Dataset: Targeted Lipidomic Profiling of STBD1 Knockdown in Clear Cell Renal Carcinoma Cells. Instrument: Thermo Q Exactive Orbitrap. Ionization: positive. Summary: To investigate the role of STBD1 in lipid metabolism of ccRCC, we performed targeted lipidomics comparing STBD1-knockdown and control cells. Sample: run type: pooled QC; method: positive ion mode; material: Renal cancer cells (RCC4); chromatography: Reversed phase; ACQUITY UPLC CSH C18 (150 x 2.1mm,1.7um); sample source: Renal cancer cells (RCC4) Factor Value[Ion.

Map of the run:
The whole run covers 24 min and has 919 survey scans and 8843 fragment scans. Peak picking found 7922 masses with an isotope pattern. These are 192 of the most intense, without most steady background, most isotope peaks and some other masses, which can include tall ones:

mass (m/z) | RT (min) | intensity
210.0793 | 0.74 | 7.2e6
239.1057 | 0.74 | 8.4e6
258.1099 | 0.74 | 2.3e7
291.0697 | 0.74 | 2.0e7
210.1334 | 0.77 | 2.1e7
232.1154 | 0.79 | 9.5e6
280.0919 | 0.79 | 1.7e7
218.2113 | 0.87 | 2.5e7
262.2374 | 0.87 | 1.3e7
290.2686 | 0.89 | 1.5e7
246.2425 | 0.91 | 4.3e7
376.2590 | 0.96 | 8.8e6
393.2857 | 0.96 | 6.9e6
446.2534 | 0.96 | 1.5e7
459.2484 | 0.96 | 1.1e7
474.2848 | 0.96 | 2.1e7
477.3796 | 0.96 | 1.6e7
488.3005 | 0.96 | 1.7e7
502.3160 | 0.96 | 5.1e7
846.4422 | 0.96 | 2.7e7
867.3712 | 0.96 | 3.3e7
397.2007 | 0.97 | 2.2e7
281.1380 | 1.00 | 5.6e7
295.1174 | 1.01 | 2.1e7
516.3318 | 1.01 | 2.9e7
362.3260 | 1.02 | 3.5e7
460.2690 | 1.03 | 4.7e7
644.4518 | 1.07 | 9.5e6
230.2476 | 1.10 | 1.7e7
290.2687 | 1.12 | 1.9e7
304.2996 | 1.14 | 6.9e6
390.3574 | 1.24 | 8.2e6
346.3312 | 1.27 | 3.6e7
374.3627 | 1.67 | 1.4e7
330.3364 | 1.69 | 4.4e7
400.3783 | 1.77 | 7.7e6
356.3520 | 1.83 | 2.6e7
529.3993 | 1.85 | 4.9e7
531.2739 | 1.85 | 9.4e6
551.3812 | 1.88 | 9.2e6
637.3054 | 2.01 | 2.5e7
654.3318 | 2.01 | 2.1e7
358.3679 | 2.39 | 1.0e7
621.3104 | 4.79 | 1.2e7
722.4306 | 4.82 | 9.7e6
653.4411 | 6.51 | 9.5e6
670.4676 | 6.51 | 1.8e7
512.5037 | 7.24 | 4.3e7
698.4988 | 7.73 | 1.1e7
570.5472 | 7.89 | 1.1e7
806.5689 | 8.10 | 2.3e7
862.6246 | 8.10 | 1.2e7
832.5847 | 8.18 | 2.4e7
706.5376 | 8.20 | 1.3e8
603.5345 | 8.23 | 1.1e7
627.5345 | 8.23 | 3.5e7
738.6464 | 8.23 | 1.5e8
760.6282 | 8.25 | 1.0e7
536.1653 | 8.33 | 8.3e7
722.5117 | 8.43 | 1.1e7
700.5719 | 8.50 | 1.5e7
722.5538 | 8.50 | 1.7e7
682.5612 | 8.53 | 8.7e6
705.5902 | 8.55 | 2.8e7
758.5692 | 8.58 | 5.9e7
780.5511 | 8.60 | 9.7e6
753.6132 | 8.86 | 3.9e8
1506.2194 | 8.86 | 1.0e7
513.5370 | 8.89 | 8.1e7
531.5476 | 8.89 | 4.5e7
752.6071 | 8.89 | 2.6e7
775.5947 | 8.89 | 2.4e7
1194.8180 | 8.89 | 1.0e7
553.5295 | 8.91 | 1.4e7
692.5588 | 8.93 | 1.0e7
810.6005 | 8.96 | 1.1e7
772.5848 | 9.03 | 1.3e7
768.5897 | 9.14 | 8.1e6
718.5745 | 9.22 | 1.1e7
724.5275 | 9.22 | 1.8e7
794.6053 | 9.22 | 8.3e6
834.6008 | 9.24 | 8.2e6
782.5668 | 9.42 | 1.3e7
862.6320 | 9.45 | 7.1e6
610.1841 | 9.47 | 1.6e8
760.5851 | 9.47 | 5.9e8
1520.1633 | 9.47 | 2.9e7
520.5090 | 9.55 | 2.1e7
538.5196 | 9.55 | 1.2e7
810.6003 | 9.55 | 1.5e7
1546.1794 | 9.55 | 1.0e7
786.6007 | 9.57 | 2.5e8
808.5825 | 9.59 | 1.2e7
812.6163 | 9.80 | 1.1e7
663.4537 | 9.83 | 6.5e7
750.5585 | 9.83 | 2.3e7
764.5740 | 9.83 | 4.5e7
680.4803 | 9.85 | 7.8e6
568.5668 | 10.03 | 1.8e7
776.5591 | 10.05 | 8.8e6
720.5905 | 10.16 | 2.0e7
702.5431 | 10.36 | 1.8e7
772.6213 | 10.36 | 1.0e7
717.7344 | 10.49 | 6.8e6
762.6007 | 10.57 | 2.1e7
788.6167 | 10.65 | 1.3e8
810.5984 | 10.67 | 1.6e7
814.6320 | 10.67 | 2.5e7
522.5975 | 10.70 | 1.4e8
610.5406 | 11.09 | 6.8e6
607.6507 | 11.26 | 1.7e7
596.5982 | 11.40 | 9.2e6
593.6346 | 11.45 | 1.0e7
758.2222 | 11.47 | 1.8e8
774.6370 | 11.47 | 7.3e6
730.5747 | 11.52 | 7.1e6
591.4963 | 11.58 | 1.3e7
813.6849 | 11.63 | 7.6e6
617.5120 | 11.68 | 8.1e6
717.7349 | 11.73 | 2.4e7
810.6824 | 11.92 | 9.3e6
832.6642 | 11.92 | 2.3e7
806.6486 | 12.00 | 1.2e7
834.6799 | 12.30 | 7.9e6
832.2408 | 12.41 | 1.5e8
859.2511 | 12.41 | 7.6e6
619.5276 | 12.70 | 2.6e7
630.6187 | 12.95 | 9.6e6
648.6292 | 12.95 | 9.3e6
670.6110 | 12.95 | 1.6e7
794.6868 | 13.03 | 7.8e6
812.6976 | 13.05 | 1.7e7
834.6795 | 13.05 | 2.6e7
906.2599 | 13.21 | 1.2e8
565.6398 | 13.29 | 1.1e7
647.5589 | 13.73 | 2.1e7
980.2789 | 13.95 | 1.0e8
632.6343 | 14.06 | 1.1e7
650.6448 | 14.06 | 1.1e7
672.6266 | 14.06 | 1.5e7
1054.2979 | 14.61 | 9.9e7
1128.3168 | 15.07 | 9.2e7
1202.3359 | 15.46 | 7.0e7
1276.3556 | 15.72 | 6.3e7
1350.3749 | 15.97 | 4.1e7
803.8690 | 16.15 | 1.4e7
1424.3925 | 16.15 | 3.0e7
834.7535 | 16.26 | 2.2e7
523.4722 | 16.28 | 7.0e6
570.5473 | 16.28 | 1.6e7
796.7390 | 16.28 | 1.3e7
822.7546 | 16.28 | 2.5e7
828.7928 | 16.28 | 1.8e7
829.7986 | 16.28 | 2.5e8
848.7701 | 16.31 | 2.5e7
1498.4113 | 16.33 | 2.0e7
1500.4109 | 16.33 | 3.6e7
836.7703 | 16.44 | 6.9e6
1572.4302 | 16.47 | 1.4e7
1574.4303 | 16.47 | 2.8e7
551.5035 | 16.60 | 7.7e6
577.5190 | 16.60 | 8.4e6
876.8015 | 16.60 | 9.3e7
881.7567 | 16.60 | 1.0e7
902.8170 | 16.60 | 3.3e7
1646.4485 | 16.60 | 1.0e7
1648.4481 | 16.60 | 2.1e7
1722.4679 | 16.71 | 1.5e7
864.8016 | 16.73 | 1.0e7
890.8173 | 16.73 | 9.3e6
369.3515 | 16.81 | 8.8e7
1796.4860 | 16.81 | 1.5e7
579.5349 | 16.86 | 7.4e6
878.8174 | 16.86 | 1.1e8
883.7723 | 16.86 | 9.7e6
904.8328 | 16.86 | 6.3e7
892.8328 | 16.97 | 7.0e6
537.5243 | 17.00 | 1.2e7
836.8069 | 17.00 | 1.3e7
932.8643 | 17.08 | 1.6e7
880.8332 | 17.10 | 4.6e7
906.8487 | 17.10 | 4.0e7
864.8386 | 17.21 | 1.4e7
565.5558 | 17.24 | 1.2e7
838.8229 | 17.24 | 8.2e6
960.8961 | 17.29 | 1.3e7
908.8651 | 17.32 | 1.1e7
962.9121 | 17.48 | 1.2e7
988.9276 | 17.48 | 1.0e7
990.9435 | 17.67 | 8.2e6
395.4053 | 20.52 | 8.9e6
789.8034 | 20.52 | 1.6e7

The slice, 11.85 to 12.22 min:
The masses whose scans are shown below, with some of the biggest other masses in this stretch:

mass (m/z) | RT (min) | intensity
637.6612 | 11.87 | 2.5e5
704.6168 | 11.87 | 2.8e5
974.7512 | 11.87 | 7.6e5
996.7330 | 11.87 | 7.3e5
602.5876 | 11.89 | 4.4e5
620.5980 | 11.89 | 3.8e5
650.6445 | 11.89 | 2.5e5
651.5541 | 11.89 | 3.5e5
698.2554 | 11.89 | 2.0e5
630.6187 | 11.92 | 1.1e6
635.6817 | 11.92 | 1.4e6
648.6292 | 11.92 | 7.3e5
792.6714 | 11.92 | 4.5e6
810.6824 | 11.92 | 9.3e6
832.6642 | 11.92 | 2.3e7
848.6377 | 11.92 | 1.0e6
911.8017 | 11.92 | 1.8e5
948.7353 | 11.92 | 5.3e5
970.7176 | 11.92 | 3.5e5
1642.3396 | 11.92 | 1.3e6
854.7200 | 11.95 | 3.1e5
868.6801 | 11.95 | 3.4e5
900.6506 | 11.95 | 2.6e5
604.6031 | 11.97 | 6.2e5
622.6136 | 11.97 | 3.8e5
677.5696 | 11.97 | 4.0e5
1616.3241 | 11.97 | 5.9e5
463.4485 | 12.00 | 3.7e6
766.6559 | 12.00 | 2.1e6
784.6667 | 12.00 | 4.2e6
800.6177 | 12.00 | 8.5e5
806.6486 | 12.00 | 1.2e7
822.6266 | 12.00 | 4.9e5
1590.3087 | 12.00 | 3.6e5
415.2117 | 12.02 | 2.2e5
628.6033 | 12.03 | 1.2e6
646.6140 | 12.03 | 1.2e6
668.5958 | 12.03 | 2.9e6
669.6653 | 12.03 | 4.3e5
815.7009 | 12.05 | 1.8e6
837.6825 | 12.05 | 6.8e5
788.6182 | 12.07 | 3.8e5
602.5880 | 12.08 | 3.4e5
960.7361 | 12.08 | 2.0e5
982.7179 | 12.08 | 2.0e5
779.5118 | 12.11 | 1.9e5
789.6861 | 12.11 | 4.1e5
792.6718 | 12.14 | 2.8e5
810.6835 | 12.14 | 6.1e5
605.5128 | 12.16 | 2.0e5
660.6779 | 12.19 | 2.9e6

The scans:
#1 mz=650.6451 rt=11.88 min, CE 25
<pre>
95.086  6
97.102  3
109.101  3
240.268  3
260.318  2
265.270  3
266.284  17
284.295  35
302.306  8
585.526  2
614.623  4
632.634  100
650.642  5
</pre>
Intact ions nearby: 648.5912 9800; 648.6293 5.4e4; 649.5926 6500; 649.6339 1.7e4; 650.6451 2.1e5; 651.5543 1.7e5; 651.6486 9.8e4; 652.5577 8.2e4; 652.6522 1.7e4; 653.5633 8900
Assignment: Ion formula C42H84NO3+; adduct and structure open.

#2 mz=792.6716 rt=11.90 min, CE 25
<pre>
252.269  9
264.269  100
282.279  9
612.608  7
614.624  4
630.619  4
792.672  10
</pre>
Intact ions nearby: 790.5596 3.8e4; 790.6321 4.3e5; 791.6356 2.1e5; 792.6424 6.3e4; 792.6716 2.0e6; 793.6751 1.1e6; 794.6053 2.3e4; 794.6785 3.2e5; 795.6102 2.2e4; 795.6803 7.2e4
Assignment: Ion formula C48H90NO7+; adduct and structure open.

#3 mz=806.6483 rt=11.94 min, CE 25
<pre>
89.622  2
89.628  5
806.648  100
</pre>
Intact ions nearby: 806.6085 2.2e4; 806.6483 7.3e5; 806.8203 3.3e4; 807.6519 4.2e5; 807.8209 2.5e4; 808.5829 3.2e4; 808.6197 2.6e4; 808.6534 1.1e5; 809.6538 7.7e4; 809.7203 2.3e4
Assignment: Ion formula C46H89NNaO8+; adduct and structure open. This ion alone may not settle the call.

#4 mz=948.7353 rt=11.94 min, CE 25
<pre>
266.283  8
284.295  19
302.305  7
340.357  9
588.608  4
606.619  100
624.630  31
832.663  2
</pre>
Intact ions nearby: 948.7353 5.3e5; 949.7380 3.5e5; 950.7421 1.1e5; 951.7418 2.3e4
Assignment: Ion formula C52H102NO13+; adduct and structure open.

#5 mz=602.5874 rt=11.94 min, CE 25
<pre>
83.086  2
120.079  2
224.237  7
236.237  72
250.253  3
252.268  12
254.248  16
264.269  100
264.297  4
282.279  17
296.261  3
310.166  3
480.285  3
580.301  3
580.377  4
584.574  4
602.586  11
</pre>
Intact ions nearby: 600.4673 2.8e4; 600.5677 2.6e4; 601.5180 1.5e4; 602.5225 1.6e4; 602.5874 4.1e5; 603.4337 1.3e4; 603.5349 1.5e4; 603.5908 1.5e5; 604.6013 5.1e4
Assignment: Fragments are those of a ceramide. Mass fits Cer 40:2;O2, C40H77NO3, as [M+H-H2O]+.
Peaks:
  602.586: C40H76NO2+ (precursor)
  264.269: C18H34N+
  224.237: C15H30N+

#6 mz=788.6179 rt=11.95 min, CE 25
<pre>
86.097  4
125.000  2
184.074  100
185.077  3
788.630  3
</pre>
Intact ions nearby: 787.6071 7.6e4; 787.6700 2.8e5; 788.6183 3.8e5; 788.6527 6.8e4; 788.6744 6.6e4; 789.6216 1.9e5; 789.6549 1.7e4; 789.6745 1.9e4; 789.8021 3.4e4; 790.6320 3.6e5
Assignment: Likely formula C44H86NO8P ([M+H]+, ion C44H87NO8P+). Class: Glycerophospholipids.
Peaks:
  184.074: C5H15NO4P+

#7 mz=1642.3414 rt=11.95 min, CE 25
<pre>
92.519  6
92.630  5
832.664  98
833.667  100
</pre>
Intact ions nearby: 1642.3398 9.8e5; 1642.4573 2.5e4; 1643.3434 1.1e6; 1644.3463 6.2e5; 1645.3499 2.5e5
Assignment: Tentative composition C96H182N2NaO16+. This ion alone may not settle the call. Some main peaks are unassigned, so the spectrum may be mixed.

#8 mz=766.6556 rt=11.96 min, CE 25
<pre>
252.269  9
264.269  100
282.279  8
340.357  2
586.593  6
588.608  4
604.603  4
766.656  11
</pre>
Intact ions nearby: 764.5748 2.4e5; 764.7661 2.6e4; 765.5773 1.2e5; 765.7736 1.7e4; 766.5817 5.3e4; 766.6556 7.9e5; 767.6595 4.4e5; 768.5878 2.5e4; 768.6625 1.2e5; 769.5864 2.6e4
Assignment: Ion formula C46H88NO7+; adduct and structure open.

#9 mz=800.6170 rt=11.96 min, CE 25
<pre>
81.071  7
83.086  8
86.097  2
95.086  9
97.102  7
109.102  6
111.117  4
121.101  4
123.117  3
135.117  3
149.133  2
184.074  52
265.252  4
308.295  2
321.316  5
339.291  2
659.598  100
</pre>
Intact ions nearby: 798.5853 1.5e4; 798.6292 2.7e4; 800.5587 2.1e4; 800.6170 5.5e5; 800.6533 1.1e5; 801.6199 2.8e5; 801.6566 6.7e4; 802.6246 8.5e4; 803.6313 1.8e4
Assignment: Ion formula C45H87NO8P+; adduct and structure open.

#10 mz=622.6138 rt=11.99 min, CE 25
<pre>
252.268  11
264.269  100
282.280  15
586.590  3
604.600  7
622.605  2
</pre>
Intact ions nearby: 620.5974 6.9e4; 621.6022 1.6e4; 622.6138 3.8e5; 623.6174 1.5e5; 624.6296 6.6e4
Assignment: Level 3: Cer 18:1;O2/22:0 | C40H79NO3 | [M+H]+. Double-bond positions are not determined.
Peaks:
  282.280: C18H36NO+

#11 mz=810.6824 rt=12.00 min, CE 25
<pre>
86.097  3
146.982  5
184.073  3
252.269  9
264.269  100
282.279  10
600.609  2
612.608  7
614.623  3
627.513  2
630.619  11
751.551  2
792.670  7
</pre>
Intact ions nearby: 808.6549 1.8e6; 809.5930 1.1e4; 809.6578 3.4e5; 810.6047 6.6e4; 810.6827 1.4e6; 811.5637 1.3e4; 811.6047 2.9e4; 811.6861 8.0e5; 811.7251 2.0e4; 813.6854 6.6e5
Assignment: The fragments point to hexosylceramide: HexCer 18:1;O2/24:1, C48H91NO8, [M+H]+.
Peaks:
  630.619: C42H80NO2+

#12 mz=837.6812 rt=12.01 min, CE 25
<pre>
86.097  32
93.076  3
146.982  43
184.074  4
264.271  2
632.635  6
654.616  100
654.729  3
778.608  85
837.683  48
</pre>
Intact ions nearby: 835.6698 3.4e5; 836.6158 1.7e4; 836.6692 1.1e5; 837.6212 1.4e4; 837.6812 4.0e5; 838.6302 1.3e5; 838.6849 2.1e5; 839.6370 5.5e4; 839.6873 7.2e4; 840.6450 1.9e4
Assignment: Ion formula C47H95N2NaO6P+; adduct and structure open.

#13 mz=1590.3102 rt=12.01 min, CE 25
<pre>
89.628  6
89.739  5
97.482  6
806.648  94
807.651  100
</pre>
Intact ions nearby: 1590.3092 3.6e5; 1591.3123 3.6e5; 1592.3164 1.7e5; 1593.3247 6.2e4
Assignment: Appears at about the same time as scan 3, and the two masses fit one molecule, C46H89NO8, as [M+Na]+ there and [2M+Na]+ here. The ion is then C92H178N2NaO16+.

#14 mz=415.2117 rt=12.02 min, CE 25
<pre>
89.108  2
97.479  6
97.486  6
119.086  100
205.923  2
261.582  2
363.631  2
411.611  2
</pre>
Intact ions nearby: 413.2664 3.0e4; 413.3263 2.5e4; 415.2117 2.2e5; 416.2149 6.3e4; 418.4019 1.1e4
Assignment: Tentative composition C24H31O6+.
Peaks:
  119.086: C9H11+

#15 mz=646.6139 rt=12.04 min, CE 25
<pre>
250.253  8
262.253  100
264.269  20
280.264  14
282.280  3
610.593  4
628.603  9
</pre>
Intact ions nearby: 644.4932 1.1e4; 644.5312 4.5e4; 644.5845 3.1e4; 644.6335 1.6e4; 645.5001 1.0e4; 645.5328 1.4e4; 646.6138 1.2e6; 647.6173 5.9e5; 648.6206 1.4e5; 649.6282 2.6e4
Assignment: Ion formula C42H80NO3+; adduct and structure open.

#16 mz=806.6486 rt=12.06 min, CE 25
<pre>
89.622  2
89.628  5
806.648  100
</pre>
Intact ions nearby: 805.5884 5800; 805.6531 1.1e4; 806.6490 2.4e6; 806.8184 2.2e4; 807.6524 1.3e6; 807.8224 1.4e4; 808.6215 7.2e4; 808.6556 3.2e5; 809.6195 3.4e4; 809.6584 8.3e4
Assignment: Ion formula C46H89NNaO8+; adduct and structure open. This ion alone may not settle the call.

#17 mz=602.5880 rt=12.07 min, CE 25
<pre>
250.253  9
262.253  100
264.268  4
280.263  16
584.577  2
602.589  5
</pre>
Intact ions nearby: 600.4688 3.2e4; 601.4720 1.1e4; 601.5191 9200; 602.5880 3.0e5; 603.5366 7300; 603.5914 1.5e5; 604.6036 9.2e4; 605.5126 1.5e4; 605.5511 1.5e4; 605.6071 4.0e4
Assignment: Ion formula C40H76NO2+; adduct and structure open.

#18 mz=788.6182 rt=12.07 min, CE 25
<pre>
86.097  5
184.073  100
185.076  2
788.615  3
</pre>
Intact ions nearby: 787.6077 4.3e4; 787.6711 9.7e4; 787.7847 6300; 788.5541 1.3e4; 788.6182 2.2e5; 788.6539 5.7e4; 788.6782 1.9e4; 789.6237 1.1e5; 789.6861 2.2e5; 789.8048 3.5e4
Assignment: Likely formula C44H86NO8P ([M+H]+, ion C44H87NO8P+). Class: Glycerophospholipids.
Peaks:
  788.615: C44H87NO8P+ (precursor)
  184.073: C5H15NO4P+
  86.097: C5H12N+

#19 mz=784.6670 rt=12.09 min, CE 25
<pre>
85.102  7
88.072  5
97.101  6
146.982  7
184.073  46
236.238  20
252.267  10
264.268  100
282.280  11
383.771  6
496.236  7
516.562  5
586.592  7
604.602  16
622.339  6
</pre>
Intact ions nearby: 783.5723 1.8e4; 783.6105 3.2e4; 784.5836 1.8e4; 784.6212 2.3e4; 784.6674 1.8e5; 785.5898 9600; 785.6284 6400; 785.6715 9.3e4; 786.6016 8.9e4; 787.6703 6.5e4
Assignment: Elutes with scan 3, and the two masses fit one molecule, C46H89NO8, as [M+Na]+ there and [M+H]+ here. hexosylceramide; HexCer 18:1;O2/22:0; C46H89NO8; [M+H]+. Double-bond positions are not determined.
Peaks:
  282.280: C18H36NO+
  236.238: C16H30N+
  97.101: C7H13+
  85.102: C6H13+

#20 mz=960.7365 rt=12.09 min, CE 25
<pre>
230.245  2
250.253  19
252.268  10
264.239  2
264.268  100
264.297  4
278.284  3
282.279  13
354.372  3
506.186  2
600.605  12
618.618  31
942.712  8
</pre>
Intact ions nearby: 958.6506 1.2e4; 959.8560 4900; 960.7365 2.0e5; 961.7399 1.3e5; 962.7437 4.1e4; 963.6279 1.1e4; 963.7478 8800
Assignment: Ion formula C53H102NO13+; adduct and structure open.

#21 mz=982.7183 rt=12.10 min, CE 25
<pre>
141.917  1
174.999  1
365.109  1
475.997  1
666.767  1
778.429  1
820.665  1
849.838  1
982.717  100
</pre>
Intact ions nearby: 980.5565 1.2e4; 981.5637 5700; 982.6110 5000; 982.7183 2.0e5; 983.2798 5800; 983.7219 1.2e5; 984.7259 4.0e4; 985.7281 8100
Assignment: Ion formula C53H101NNaO13+; adduct and structure open. This ion alone may not settle the call.

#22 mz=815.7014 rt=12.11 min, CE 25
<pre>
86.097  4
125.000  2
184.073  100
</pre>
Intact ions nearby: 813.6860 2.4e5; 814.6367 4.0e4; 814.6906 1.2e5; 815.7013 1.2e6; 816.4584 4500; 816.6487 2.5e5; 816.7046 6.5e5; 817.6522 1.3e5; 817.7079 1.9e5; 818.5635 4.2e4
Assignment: [M+H]+ of SM 42:1;O2, C47H95N2O6P.
Peaks:
  184.073: C5H15NO4P+
  86.097: C5H12N+

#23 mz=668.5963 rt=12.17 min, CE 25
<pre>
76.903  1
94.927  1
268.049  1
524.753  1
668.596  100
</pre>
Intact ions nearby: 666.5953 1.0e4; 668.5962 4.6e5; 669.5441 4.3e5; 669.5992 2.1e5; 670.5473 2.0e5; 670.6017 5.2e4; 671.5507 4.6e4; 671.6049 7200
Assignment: Elutes with scan 15, and the two masses fit one molecule, C42H79NO3, as [M+H]+ there and [M+Na]+ here. From this scan alone: Likely inorganic or metal-containing ion.

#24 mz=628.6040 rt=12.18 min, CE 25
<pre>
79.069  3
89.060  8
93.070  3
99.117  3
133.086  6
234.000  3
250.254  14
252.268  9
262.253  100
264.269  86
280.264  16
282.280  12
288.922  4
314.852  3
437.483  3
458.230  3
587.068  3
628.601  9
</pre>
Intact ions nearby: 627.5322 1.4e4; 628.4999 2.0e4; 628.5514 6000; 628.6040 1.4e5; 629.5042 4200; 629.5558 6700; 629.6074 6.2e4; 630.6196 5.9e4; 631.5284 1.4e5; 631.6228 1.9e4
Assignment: Appears at about the same time as scan 15, and the two masses fit one molecule, C42H79NO3, as [M+H]+ there and [M+H-H2O]+ here. ceramide; Cer 42:3;O2; C42H79NO3; [M+H-H2O]+. Sum composition; the individual chains are not resolved.
Peaks:
  628.601: C42H78NO2+ (precursor)
  282.280: C18H36NO+
  280.264: C18H34NO+
  250.254: C17H32N+

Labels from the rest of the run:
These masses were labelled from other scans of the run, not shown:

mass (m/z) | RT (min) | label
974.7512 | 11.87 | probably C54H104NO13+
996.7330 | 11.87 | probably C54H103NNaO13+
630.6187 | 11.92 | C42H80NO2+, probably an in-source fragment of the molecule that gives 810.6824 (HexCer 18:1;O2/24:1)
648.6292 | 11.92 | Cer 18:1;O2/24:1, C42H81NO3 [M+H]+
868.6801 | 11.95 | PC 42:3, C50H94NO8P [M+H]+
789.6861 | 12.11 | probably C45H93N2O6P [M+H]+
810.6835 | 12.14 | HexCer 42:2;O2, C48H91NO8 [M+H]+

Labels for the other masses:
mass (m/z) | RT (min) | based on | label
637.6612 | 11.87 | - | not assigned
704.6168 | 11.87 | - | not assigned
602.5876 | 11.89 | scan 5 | Cer 40:2;O2, C40H77NO3 [M+H-H2O]+
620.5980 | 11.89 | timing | probably [M+H]+ of the molecule that gives 602.5876 (Cer 40:2;O2)
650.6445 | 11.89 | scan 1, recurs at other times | probably C42H84NO3+ (perhaps background, or a peak's tail)
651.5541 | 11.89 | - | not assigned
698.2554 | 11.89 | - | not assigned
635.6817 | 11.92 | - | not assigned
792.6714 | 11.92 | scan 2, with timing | probably [M+H-H2O]+ of the molecule that gives 810.6824 (HexCer 18:1;O2/24:1)
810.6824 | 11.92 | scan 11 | HexCer 18:1;O2/24:1, C48H91NO8 [M+H]+
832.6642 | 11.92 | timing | probably [M+Na]+ of the molecule that gives 810.6824 (HexCer 18:1;O2/24:1)
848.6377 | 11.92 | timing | probably [M+K]+ of the molecule that gives 810.6824 (HexCer 18:1;O2/24:1)
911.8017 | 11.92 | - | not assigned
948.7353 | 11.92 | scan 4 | probably C52H102NO13+
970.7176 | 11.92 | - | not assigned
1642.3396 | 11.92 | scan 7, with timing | probably [2M+Na]+ of the molecule that gives 810.6824 (HexCer 18:1;O2/24:1)
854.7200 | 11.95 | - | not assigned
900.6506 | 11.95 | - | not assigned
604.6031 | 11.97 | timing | probably [M+H-H2O]+ of the molecule that gives 622.6136 (Cer 18:1;O2/22:0)
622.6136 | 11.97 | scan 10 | Cer 18:1;O2/22:0, C40H79NO3 [M+H]+
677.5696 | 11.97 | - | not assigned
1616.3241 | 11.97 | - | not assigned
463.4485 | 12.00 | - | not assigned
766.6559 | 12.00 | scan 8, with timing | probably [M+H-H2O]+ of the molecule that gives 784.6667 (HexCer 18:1;O2/22:0)
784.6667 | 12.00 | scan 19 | HexCer 18:1;O2/22:0, C46H89NO8 [M+H]+
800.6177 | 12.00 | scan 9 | probably C45H87NO8P+
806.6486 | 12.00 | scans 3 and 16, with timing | probably [M+Na]+ of the molecule that gives 784.6667 (HexCer 18:1;O2/22:0)
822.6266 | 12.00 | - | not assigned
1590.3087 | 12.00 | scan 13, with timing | probably [2M+Na]+ of the molecule that gives 784.6667 (HexCer 18:1;O2/22:0)
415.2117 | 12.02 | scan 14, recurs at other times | tentatively C24H31O6+ (perhaps background, or a peak's tail)
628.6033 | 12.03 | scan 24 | Cer 42:3;O2, C42H79NO3 [M+H-H2O]+
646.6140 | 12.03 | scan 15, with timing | probably [M+H]+ of the molecule that gives 628.6033 (Cer 42:3;O2)
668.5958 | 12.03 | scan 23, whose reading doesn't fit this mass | not assigned
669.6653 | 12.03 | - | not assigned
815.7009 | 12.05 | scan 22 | SM 42:1;O2, C47H95N2O6P [M+H]+
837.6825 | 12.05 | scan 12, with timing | probably [M+Na]+ of the molecule that gives 815.7009 (SM 42:1;O2)
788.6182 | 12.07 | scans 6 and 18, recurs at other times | probably C44H86NO8P [M+H]+ (perhaps background, or a peak's tail)
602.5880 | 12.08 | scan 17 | probably C40H76NO2+
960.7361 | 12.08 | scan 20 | probably C53H102NO13+
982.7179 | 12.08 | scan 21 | probably C53H101NNaO13+
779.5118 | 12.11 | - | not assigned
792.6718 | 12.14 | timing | probably [M+H-H2O]+ of the molecule that gives 810.6835 (HexCer 42:2;O2)
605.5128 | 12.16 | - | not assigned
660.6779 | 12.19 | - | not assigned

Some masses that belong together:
- At 11.89 min, 2 masses probably come from one molecule, Cer 40:2;O2 (C40H77NO3): 602.5876 [M+H-H2O]+ and 620.5980 [M+H]+.
- At 11.92 min, 6 masses probably come from one molecule, HexCer 18:1;O2/24:1 (C48H91NO8): 810.6824 [M+H]+, 832.6642 [M+Na]+, 848.6377 [M+K]+, 792.6714 [M+H-H2O]+, 1642.3396 [2M+Na]+ and 630.6187 fragment.
- At 11.97 min, 2 masses probably come from one molecule, Cer 18:1;O2/22:0 (C40H79NO3): 622.6136 [M+H]+ and 604.6031 [M+H-H2O]+.
- At 12.00 min, 4 masses probably come from one molecule, HexCer 18:1;O2/22:0 (C46H89NO8): 784.6667 [M+H]+, 806.6486 [M+Na]+, 766.6559 [M+H-H2O]+ and 1590.3087 [2M+Na]+.
- At 12.03 min, 2 masses probably come from one molecule, Cer 42:3;O2 (C42H79NO3): 628.6033 [M+H-H2O]+ and 646.6140 [M+H]+.
- At 12.05 min, 2 masses probably come from one molecule, SM 42:1;O2 (C47H95N2O6P): 815.7009 [M+H]+ and 837.6825 [M+Na]+.
- At 12.14 min, 2 masses probably come from one molecule, HexCer 42:2;O2 (C48H91NO8): 810.6835 [M+H]+ and 792.6718 [M+H-H2O]+.